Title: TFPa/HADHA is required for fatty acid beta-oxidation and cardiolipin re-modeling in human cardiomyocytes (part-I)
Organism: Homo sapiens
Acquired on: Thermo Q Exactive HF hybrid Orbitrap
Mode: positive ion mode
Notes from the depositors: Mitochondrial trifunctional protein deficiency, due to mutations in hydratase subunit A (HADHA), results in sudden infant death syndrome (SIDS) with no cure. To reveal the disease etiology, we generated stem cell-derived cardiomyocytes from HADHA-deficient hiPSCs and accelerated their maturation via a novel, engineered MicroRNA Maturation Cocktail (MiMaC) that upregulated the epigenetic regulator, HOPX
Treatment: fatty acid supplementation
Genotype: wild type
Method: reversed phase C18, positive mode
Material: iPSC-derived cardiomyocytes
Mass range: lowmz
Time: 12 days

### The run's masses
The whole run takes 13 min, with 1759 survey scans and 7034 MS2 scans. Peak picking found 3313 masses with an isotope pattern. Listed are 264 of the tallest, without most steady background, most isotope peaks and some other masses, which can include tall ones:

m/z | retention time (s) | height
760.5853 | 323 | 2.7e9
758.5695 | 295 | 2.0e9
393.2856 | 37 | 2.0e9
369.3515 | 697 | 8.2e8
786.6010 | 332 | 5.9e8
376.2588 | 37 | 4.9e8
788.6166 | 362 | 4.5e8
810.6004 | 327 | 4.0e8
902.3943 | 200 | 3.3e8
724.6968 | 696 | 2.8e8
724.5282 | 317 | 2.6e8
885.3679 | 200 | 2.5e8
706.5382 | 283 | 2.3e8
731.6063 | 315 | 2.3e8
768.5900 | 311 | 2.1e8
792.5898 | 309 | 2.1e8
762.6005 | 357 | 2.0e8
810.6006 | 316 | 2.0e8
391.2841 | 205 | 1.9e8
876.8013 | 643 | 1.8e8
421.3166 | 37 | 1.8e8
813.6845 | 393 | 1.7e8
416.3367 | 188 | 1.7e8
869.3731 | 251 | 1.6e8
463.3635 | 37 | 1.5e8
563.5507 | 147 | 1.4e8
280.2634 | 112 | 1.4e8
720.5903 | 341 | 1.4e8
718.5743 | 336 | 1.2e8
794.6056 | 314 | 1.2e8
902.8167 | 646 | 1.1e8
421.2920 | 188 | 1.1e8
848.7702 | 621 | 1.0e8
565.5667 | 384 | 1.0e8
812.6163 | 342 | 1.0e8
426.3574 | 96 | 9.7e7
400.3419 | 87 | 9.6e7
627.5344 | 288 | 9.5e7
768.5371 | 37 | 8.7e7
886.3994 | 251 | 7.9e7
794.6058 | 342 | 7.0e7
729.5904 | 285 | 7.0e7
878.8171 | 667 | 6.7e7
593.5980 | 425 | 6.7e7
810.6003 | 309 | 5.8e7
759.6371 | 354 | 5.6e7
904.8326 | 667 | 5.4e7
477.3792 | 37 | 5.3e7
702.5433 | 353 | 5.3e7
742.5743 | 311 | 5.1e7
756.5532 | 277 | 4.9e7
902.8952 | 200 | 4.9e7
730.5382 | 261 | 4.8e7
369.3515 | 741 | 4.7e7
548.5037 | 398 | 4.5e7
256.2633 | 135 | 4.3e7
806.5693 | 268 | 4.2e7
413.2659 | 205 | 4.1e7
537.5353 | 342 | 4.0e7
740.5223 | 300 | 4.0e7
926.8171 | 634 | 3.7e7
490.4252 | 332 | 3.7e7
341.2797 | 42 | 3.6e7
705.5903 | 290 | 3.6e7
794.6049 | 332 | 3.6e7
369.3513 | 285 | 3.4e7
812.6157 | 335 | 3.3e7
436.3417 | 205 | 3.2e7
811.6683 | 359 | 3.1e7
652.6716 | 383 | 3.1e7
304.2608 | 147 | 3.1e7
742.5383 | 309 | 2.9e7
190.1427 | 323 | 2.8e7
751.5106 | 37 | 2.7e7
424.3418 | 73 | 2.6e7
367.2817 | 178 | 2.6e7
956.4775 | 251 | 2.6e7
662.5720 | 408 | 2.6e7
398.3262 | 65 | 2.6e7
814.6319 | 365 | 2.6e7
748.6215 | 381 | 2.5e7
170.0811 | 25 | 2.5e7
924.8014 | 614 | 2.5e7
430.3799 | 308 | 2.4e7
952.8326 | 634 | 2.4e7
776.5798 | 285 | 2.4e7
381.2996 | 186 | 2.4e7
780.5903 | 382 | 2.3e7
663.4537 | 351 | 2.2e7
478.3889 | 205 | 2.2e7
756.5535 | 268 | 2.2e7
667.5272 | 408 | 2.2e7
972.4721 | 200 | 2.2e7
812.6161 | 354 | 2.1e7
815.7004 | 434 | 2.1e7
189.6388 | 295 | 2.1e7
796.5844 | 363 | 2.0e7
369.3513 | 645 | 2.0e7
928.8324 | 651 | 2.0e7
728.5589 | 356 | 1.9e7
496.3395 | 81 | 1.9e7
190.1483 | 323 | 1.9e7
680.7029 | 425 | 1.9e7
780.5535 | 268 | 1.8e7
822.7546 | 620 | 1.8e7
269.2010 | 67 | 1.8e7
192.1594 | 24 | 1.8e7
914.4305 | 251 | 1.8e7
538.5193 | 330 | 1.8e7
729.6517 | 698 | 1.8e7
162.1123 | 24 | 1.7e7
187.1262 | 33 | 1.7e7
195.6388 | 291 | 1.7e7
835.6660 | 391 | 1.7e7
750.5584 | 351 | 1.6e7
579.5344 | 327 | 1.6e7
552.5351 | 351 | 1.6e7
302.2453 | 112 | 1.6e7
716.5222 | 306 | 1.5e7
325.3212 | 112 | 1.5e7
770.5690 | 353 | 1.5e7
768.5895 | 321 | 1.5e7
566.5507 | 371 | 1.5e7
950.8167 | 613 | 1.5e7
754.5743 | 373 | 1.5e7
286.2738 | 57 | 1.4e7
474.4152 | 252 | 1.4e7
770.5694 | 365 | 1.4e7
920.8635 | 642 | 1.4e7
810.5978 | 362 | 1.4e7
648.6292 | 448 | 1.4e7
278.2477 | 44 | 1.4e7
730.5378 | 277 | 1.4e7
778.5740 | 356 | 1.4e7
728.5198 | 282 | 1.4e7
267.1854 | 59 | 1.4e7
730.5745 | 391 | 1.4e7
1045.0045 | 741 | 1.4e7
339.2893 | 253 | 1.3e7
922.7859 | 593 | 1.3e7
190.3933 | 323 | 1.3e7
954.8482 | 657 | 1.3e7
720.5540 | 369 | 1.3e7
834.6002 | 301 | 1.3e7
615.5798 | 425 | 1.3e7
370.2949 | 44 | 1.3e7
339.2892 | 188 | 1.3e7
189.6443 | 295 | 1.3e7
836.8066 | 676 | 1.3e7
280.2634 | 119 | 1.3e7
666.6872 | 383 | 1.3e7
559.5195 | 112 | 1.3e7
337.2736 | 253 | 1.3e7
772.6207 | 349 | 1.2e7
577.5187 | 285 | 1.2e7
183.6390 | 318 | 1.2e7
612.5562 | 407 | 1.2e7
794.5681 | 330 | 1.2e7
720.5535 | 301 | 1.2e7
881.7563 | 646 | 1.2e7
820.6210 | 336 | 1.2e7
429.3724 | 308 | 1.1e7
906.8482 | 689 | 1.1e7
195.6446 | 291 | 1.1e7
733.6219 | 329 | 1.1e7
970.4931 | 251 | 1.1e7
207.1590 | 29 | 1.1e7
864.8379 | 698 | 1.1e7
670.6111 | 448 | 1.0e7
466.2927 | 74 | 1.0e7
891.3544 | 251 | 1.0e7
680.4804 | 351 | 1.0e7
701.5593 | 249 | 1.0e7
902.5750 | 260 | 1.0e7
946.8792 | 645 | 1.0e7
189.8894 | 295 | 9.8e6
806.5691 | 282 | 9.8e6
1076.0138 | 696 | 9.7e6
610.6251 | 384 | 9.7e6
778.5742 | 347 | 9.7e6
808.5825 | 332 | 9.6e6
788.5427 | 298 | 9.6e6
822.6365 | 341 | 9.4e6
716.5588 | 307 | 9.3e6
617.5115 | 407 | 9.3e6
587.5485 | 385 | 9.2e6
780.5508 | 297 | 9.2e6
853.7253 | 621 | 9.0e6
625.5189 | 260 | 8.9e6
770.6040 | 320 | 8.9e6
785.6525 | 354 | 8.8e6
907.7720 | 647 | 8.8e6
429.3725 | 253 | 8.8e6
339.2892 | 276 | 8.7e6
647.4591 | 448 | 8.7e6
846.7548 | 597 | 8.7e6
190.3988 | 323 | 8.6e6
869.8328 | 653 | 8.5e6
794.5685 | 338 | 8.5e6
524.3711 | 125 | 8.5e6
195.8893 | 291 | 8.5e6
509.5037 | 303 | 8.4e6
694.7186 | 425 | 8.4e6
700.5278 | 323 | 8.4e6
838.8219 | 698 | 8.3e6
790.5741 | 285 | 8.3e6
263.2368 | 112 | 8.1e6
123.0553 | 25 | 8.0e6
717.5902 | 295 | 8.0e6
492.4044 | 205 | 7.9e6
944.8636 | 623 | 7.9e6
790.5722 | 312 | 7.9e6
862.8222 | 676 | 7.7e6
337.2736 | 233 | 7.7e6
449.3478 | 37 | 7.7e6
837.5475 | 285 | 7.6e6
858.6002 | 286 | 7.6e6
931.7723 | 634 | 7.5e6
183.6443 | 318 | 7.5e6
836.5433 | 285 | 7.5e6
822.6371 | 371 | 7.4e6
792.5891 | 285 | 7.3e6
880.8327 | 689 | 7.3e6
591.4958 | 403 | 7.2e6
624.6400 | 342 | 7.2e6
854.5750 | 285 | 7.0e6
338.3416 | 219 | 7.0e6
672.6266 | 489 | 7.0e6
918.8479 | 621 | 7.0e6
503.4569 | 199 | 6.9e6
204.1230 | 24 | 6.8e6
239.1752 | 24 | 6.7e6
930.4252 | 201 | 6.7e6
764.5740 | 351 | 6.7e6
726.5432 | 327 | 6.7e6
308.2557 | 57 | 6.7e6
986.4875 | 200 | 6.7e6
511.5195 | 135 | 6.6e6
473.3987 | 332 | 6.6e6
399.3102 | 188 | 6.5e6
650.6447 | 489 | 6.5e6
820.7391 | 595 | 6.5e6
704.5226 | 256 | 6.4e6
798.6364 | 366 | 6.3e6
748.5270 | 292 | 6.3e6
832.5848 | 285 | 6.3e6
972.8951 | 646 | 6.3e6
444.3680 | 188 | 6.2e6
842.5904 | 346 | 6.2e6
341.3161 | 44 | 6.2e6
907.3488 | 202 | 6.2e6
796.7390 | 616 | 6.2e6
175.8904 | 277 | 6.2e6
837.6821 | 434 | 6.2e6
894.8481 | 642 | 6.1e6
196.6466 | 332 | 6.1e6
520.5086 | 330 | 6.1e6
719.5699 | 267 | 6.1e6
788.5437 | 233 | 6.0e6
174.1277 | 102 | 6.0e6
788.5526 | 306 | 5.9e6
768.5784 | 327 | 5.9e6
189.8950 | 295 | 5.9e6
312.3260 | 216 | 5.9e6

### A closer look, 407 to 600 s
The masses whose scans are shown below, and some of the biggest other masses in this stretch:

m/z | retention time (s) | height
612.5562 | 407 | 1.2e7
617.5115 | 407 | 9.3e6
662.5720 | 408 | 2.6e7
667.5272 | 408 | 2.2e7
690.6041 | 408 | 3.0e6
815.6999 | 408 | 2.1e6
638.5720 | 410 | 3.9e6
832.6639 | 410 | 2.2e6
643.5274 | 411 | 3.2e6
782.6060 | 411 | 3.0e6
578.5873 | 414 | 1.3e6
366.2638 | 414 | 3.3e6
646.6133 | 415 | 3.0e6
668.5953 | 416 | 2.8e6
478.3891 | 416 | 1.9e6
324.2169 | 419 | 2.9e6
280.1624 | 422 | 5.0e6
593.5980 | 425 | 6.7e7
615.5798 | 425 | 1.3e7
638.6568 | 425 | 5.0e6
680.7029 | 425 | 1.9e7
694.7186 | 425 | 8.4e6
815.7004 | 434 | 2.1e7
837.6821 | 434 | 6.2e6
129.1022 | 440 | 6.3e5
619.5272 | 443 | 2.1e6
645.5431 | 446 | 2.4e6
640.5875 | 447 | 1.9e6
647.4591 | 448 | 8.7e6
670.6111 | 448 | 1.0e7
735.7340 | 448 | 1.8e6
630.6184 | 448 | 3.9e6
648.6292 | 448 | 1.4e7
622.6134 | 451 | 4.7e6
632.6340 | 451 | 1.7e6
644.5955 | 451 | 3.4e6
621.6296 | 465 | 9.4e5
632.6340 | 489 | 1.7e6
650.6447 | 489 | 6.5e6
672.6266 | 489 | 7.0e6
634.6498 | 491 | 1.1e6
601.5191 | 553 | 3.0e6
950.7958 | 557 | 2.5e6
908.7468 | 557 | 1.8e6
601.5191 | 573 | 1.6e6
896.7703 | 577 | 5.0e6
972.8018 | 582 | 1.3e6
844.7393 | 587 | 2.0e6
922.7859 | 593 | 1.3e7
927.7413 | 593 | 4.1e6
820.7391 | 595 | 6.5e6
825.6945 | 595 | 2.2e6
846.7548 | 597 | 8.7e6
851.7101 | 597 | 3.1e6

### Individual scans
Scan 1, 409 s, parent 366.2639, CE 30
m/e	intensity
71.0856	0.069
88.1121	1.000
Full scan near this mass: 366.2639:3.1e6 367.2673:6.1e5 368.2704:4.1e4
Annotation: Ion formula probably C21H36NO4+. (p = 0.74)

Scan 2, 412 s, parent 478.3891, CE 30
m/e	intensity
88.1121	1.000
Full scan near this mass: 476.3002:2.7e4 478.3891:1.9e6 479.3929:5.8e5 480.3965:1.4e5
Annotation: Ion formula probably C29H52NO4+. (p = 0.74)

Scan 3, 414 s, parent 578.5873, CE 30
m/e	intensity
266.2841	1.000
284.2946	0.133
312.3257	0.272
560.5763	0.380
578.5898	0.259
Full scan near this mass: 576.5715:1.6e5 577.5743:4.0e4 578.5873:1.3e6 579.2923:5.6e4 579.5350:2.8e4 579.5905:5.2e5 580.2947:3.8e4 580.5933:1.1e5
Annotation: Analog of Cer 38:0;O2; mass difference -18.0106, -H2O. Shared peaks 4, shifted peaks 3. That gives C38H76NO2+. Suggests water lost: an anhydro form, or an in-source dehydration ion of the same compound. The link is tentative.

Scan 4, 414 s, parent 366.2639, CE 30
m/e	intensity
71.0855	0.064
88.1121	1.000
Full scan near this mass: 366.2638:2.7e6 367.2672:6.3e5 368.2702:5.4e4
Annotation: Ion formula probably C21H36NO4+. (p = 0.74)

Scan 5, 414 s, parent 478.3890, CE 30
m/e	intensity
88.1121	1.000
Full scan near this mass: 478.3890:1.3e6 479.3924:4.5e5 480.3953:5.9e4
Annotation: Ion formula probably C29H52NO4+. (p = 0.84) Likely class: Steroids and steroid derivatives.

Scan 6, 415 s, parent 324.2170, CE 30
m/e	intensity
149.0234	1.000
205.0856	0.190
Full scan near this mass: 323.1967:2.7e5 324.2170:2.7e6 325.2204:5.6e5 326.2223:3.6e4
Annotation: Composition C18H30NO4+; not identified further. (p = 0.96) Likely class: Benzene and substituted derivatives. A better scan would help confirm this.

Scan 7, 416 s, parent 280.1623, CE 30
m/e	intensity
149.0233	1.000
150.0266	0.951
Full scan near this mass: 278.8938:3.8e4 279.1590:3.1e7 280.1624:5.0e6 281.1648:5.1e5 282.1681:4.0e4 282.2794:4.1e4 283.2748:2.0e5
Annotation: [M+H]+ of C16H22O4; a weak lead is Dibutyl phthalate, CCCCOC(=O)c1ccccc1C(=O)OCCCC or something close to it. (p = 0.57) Likely class: Benzene and substituted derivatives. The selected precursor is its M+1 isotope peak.

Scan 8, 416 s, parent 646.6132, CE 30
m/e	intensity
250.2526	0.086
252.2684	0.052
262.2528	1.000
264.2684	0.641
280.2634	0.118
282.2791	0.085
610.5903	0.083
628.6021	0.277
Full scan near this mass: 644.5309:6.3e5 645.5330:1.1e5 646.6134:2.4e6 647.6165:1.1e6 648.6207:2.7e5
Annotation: Level 3: Cer 42:3;O2 | C42H79NO3 | [M+H]+.

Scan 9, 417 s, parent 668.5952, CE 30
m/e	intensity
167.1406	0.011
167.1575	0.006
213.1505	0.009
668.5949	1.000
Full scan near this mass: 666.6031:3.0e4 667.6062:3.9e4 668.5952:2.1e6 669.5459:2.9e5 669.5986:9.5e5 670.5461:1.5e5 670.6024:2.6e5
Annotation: Elutes with scan 8, and together they fit one molecule, C42H79NO3, as [M+H]+ there and [M+Na]+ here. [M+Na]+ of Cer 42:3;O2, C42H79NO3. Another ion of the same compound would help confirm this. (p = 0.92)

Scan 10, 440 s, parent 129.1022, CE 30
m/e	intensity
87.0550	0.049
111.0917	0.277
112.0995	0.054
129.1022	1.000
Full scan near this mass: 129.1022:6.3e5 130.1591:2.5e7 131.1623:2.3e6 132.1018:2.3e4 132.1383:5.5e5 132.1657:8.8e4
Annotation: Losses from the precursor: H2O to 111.0917, C3H6 to 87.0550. Likely formula C6H12N2O ([M+H]+, ion C6H13N2O+). (p = 0.88)

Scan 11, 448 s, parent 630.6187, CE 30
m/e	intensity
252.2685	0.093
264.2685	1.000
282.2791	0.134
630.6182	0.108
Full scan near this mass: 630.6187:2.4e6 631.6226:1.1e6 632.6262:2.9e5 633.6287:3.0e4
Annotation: Composition C42H80NO2+; not identified further. (p = 1.00) Likely class: Sphingolipids.

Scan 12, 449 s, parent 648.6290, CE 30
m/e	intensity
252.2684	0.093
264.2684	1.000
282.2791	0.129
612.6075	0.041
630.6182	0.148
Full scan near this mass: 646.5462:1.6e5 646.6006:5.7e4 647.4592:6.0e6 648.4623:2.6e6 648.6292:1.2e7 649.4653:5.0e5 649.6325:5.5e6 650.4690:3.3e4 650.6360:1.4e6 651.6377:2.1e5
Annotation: Fragments are those of a ceramide. Mass fits Cer 18:1;O2/24:1, C42H81NO3, as [M+H]+.

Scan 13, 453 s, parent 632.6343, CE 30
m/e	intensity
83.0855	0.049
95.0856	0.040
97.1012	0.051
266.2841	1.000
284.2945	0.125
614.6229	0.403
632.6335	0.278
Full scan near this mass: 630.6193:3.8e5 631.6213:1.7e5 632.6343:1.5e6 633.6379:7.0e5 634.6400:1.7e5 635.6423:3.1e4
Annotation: Level 3: related to Cer 42:1;O2, with -H2O (-18.0106 Da). (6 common, 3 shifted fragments) That gives C42H82NO2+. The formula is firmer than the structure.

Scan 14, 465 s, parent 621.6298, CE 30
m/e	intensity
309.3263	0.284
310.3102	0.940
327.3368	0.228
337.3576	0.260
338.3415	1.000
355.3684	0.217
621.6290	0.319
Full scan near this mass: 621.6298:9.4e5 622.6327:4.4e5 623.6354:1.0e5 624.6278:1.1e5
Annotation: Likely formula C40H80N2O2 ([M+H]+, ion C40H81N2O2+). (p = 0.99).
Ranked candidates for C40H80N2O2 [M+H]+: CCCCCCCCCCCCCCCCCCCC(=O)NCCNC(=O)CCCCCCCCCCCCCCCCC (in silico): 0.21; other: 0.79

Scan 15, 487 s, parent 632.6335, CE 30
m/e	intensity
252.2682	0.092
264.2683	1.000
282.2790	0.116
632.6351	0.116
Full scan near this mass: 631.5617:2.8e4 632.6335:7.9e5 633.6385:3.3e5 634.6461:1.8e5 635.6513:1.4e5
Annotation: Fragments are those of a ceramide. Mass fits Cer 18:1;O2/24:0, C42H83NO3, as [M+H-H2O]+.

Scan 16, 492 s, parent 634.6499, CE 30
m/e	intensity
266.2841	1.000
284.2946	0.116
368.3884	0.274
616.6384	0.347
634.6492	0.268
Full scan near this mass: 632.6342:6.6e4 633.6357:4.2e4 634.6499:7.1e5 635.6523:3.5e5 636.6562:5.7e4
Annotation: Level 3: related to Cer 42:0;O2, with -H2O (-18.0106 Da). 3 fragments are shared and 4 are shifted. That gives C42H84NO2+. The link is tentative.

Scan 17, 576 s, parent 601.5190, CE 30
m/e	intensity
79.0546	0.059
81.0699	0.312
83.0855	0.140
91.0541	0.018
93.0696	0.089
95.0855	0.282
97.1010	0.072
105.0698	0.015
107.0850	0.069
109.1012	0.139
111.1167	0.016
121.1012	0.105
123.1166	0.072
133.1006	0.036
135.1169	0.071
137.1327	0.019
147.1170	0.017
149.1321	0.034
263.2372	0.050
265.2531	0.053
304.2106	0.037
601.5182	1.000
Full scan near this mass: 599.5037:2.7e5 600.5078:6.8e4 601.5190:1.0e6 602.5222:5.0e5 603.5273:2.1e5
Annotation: Composition C39H69O4+; not identified further. (p = 1.00) Likely class: Glycerolipids.

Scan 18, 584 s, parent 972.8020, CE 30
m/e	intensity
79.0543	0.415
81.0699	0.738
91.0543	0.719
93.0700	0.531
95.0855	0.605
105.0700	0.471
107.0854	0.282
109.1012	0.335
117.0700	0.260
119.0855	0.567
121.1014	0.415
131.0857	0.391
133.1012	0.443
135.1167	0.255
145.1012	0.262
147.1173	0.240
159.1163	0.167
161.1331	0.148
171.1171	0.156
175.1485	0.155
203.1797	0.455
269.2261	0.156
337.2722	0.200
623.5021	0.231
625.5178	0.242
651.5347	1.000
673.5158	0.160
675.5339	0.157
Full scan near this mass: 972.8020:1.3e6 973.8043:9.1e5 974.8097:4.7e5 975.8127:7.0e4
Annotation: Lipid: TG 60:10 (C63H102O6, [M+NH4]+). Sum composition; the individual chains are not resolved.

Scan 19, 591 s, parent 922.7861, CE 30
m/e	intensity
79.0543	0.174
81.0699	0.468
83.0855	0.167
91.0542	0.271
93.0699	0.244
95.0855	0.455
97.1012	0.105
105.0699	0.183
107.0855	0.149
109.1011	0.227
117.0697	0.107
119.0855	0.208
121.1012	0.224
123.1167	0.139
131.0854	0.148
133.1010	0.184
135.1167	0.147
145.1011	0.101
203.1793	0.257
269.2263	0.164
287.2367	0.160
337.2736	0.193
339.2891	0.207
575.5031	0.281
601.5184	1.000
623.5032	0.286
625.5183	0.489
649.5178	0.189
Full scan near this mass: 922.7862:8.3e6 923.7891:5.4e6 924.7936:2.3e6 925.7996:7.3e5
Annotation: Lipid: TG 56:7 (C59H100O6, [M+NH4]+). Only the total of carbons and double bonds is known.

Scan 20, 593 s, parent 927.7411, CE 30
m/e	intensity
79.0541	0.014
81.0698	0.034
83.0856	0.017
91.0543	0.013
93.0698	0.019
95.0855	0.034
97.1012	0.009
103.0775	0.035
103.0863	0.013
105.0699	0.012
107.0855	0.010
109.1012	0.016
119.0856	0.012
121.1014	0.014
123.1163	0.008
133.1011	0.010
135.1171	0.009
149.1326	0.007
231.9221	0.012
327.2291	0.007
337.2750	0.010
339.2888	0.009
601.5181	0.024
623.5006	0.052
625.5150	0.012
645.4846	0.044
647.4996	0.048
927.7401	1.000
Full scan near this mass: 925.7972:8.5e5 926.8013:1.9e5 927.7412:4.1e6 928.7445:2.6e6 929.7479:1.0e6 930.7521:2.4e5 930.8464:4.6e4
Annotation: Elutes with scan 19, and the two masses fit one molecule, C59H100O6, as [M+NH4]+ there and [M+Na]+ here. That would make the ion C59H100NaO6+.

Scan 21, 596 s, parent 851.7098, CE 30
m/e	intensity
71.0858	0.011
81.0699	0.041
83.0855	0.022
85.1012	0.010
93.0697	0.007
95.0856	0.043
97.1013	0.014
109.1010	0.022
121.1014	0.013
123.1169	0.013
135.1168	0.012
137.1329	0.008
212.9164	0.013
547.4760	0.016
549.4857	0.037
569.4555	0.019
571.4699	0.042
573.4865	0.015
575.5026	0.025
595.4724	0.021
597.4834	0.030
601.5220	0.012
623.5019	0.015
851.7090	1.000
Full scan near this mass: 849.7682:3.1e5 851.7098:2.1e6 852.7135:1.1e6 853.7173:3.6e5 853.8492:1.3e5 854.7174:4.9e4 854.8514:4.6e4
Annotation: Likely formula C53H96O6 ([M+Na]+, ion C53H96NaO6+). (p = 0.95) Likely class: Glycerolipids.

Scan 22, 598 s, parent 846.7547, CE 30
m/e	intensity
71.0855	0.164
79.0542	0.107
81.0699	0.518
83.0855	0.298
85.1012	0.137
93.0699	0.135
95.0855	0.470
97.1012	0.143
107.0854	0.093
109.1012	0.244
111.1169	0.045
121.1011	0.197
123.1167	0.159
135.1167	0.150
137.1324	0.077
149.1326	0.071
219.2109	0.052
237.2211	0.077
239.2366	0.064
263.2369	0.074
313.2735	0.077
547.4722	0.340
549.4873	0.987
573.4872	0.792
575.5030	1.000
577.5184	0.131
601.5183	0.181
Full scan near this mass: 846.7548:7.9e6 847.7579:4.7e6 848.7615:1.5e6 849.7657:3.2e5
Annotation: Comes out with scan 21, and together they fit one molecule, C53H96O6, as [M+Na]+ there and [M+NH4]+ here. Level 3: TG 50:3 | C53H96O6 | [M+NH4]+.

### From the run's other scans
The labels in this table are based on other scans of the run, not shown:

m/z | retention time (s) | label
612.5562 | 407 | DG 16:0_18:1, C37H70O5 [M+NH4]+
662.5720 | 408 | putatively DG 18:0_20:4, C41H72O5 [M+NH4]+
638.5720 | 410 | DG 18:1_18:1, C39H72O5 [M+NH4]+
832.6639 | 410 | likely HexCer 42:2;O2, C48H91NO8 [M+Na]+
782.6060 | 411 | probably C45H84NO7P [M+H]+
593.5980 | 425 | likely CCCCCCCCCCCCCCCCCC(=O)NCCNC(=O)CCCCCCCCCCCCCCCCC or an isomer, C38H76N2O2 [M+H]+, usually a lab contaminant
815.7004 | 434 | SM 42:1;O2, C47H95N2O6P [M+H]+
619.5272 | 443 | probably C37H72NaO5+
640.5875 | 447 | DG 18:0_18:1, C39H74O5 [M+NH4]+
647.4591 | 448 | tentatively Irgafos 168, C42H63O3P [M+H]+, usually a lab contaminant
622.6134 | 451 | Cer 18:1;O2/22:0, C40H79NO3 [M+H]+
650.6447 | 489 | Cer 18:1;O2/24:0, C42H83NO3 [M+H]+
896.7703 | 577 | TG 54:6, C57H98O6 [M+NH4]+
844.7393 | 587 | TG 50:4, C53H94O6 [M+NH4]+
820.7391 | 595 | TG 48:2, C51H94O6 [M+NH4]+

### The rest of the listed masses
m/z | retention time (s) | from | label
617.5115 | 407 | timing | probably [M+Na]+ of the molecule that gives 612.5562 (DG 16:0_18:1)
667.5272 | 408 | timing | probably [M+Na]+ of the molecule that gives 662.5720 (putatively DG 18:0_20:4)
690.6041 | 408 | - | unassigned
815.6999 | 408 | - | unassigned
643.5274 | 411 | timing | probably [M+Na]+ of the molecule that gives 638.5720 (DG 18:1_18:1)
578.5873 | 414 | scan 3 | C38H76NO2+
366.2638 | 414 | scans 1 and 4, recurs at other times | tentatively C21H36NO4+ (perhaps background, or a peak's tail)
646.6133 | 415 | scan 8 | Cer 42:3;O2, C42H79NO3 [M+H]+
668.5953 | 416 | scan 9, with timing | probably [M+Na]+ of the molecule that gives 646.6133 (Cer 42:3;O2)
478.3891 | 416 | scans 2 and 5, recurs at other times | tentatively C29H52NO4+ (perhaps background, or a peak's tail)
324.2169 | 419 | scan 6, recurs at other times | probably C18H30NO4+ (perhaps background, or a peak's tail)
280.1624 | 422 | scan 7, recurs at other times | perhaps an isotope peak of C16H23O4+ (perhaps background, or a peak's tail)
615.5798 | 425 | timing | probably [M+Na]+ of the molecule that gives 593.5980 (C38H76N2O2), usually a lab contaminant
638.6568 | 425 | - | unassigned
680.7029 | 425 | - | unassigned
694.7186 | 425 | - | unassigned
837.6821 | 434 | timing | probably [M+Na]+ of the molecule that gives 815.7004 (SM 42:1;O2)
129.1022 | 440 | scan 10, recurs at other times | probably C6H12N2O [M+H]+ (perhaps background, or a peak's tail)
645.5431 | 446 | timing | probably [M+Na]+ of the molecule that gives 640.5875 (DG 18:0_18:1)
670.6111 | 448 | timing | probably [M+Na]+ of the molecule that gives 648.6292 (Cer 18:1;O2/24:1)
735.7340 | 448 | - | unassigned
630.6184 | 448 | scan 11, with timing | probably [M+H-H2O]+ of the molecule that gives 648.6292 (Cer 18:1;O2/24:1)
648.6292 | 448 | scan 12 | Cer 18:1;O2/24:1, C42H81NO3 [M+H]+
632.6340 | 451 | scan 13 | C42H82NO2+
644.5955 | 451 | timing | probably [M+Na]+ of the molecule that gives 622.6134 (Cer 18:1;O2/22:0)
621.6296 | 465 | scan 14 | probably C40H80N2O2 [M+H]+
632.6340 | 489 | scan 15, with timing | probably [M+H-H2O]+ of the molecule that gives 650.6447 (Cer 18:1;O2/24:0)
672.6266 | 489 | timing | probably [M+Na]+ of the molecule that gives 650.6447 (Cer 18:1;O2/24:0)
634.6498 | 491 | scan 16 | C42H84NO2+
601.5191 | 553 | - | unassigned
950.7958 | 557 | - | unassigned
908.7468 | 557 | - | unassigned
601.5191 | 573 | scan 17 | C39H69O4+
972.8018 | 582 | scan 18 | TG 60:10, C63H102O6 [M+NH4]+
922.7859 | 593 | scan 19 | TG 56:7, C59H100O6 [M+NH4]+
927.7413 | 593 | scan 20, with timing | probably [M+Na]+ of the molecule that gives 922.7859 (TG 56:7)
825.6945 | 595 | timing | probably [M+Na]+ of the molecule that gives 820.7391 (TG 48:2)
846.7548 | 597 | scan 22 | TG 50:3, C53H96O6 [M+NH4]+
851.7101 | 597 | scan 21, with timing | probably [M+Na]+ of the molecule that gives 846.7548 (TG 50:3)

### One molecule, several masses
- At 407 s, 2 masses probably come from one molecule, DG 16:0_18:1 (C37H70O5): 612.5562 [M+NH4]+ and 617.5115 [M+Na]+.
- At 408 s, 2 masses probably come from one molecule, putatively DG 18:0_20:4 (C41H72O5): 662.5720 [M+NH4]+ and 667.5272 [M+Na]+.
- At 410 s, 2 masses probably come from one molecule, DG 18:1_18:1 (C39H72O5): 638.5720 [M+NH4]+ and 643.5274 [M+Na]+.
- At 415 s, 2 masses probably come from one molecule, Cer 42:3;O2 (C42H79NO3): 646.6133 [M+H]+ and 668.5953 [M+Na]+.
- At 425 s, 2 masses probably come from one molecule, likely CCCCCCCCCCCCCCCCCC(=O)NCCNC(=O)CCCCCCCCCCCCCCCCC or an isomer (C38H76N2O2), usually a lab contaminant: 593.5980 [M+H]+ and 615.5798 [M+Na]+.
- At 434 s, 2 masses probably come from one molecule, SM 42:1;O2 (C47H95N2O6P): 815.7004 [M+H]+ and 837.6821 [M+Na]+.
- At 447 s, 2 masses probably come from one molecule, DG 18:0_18:1 (C39H74O5): 640.5875 [M+NH4]+ and 645.5431 [M+Na]+.
- At 448 s, 3 masses probably come from one molecule, Cer 18:1;O2/24:1 (C42H81NO3): 648.6292 [M+H]+, 670.6111 [M+Na]+ and 630.6184 [M+H-H2O]+.
- At 451 s, 2 masses probably come from one molecule, Cer 18:1;O2/22:0 (C40H79NO3): 622.6134 [M+H]+ and 644.5955 [M+Na]+.
- At 489 s, 3 masses probably come from one molecule, Cer 18:1;O2/24:0 (C42H83NO3): 650.6447 [M+H]+, 672.6266 [M+Na]+ and 632.6340 [M+H-H2O]+.
- At 593 s, 2 masses probably come from one molecule, TG 56:7 (C59H100O6): 922.7859 [M+NH4]+ and 927.7413 [M+Na]+.
- At 595 s, 2 masses probably come from one molecule, TG 48:2 (C51H94O6): 820.7391 [M+NH4]+ and 825.6945 [M+Na]+.
- At 597 s, 2 masses probably come from one molecule, TG 50:3 (C53H96O6): 846.7548 [M+NH4]+ and 851.7101 [M+Na]+.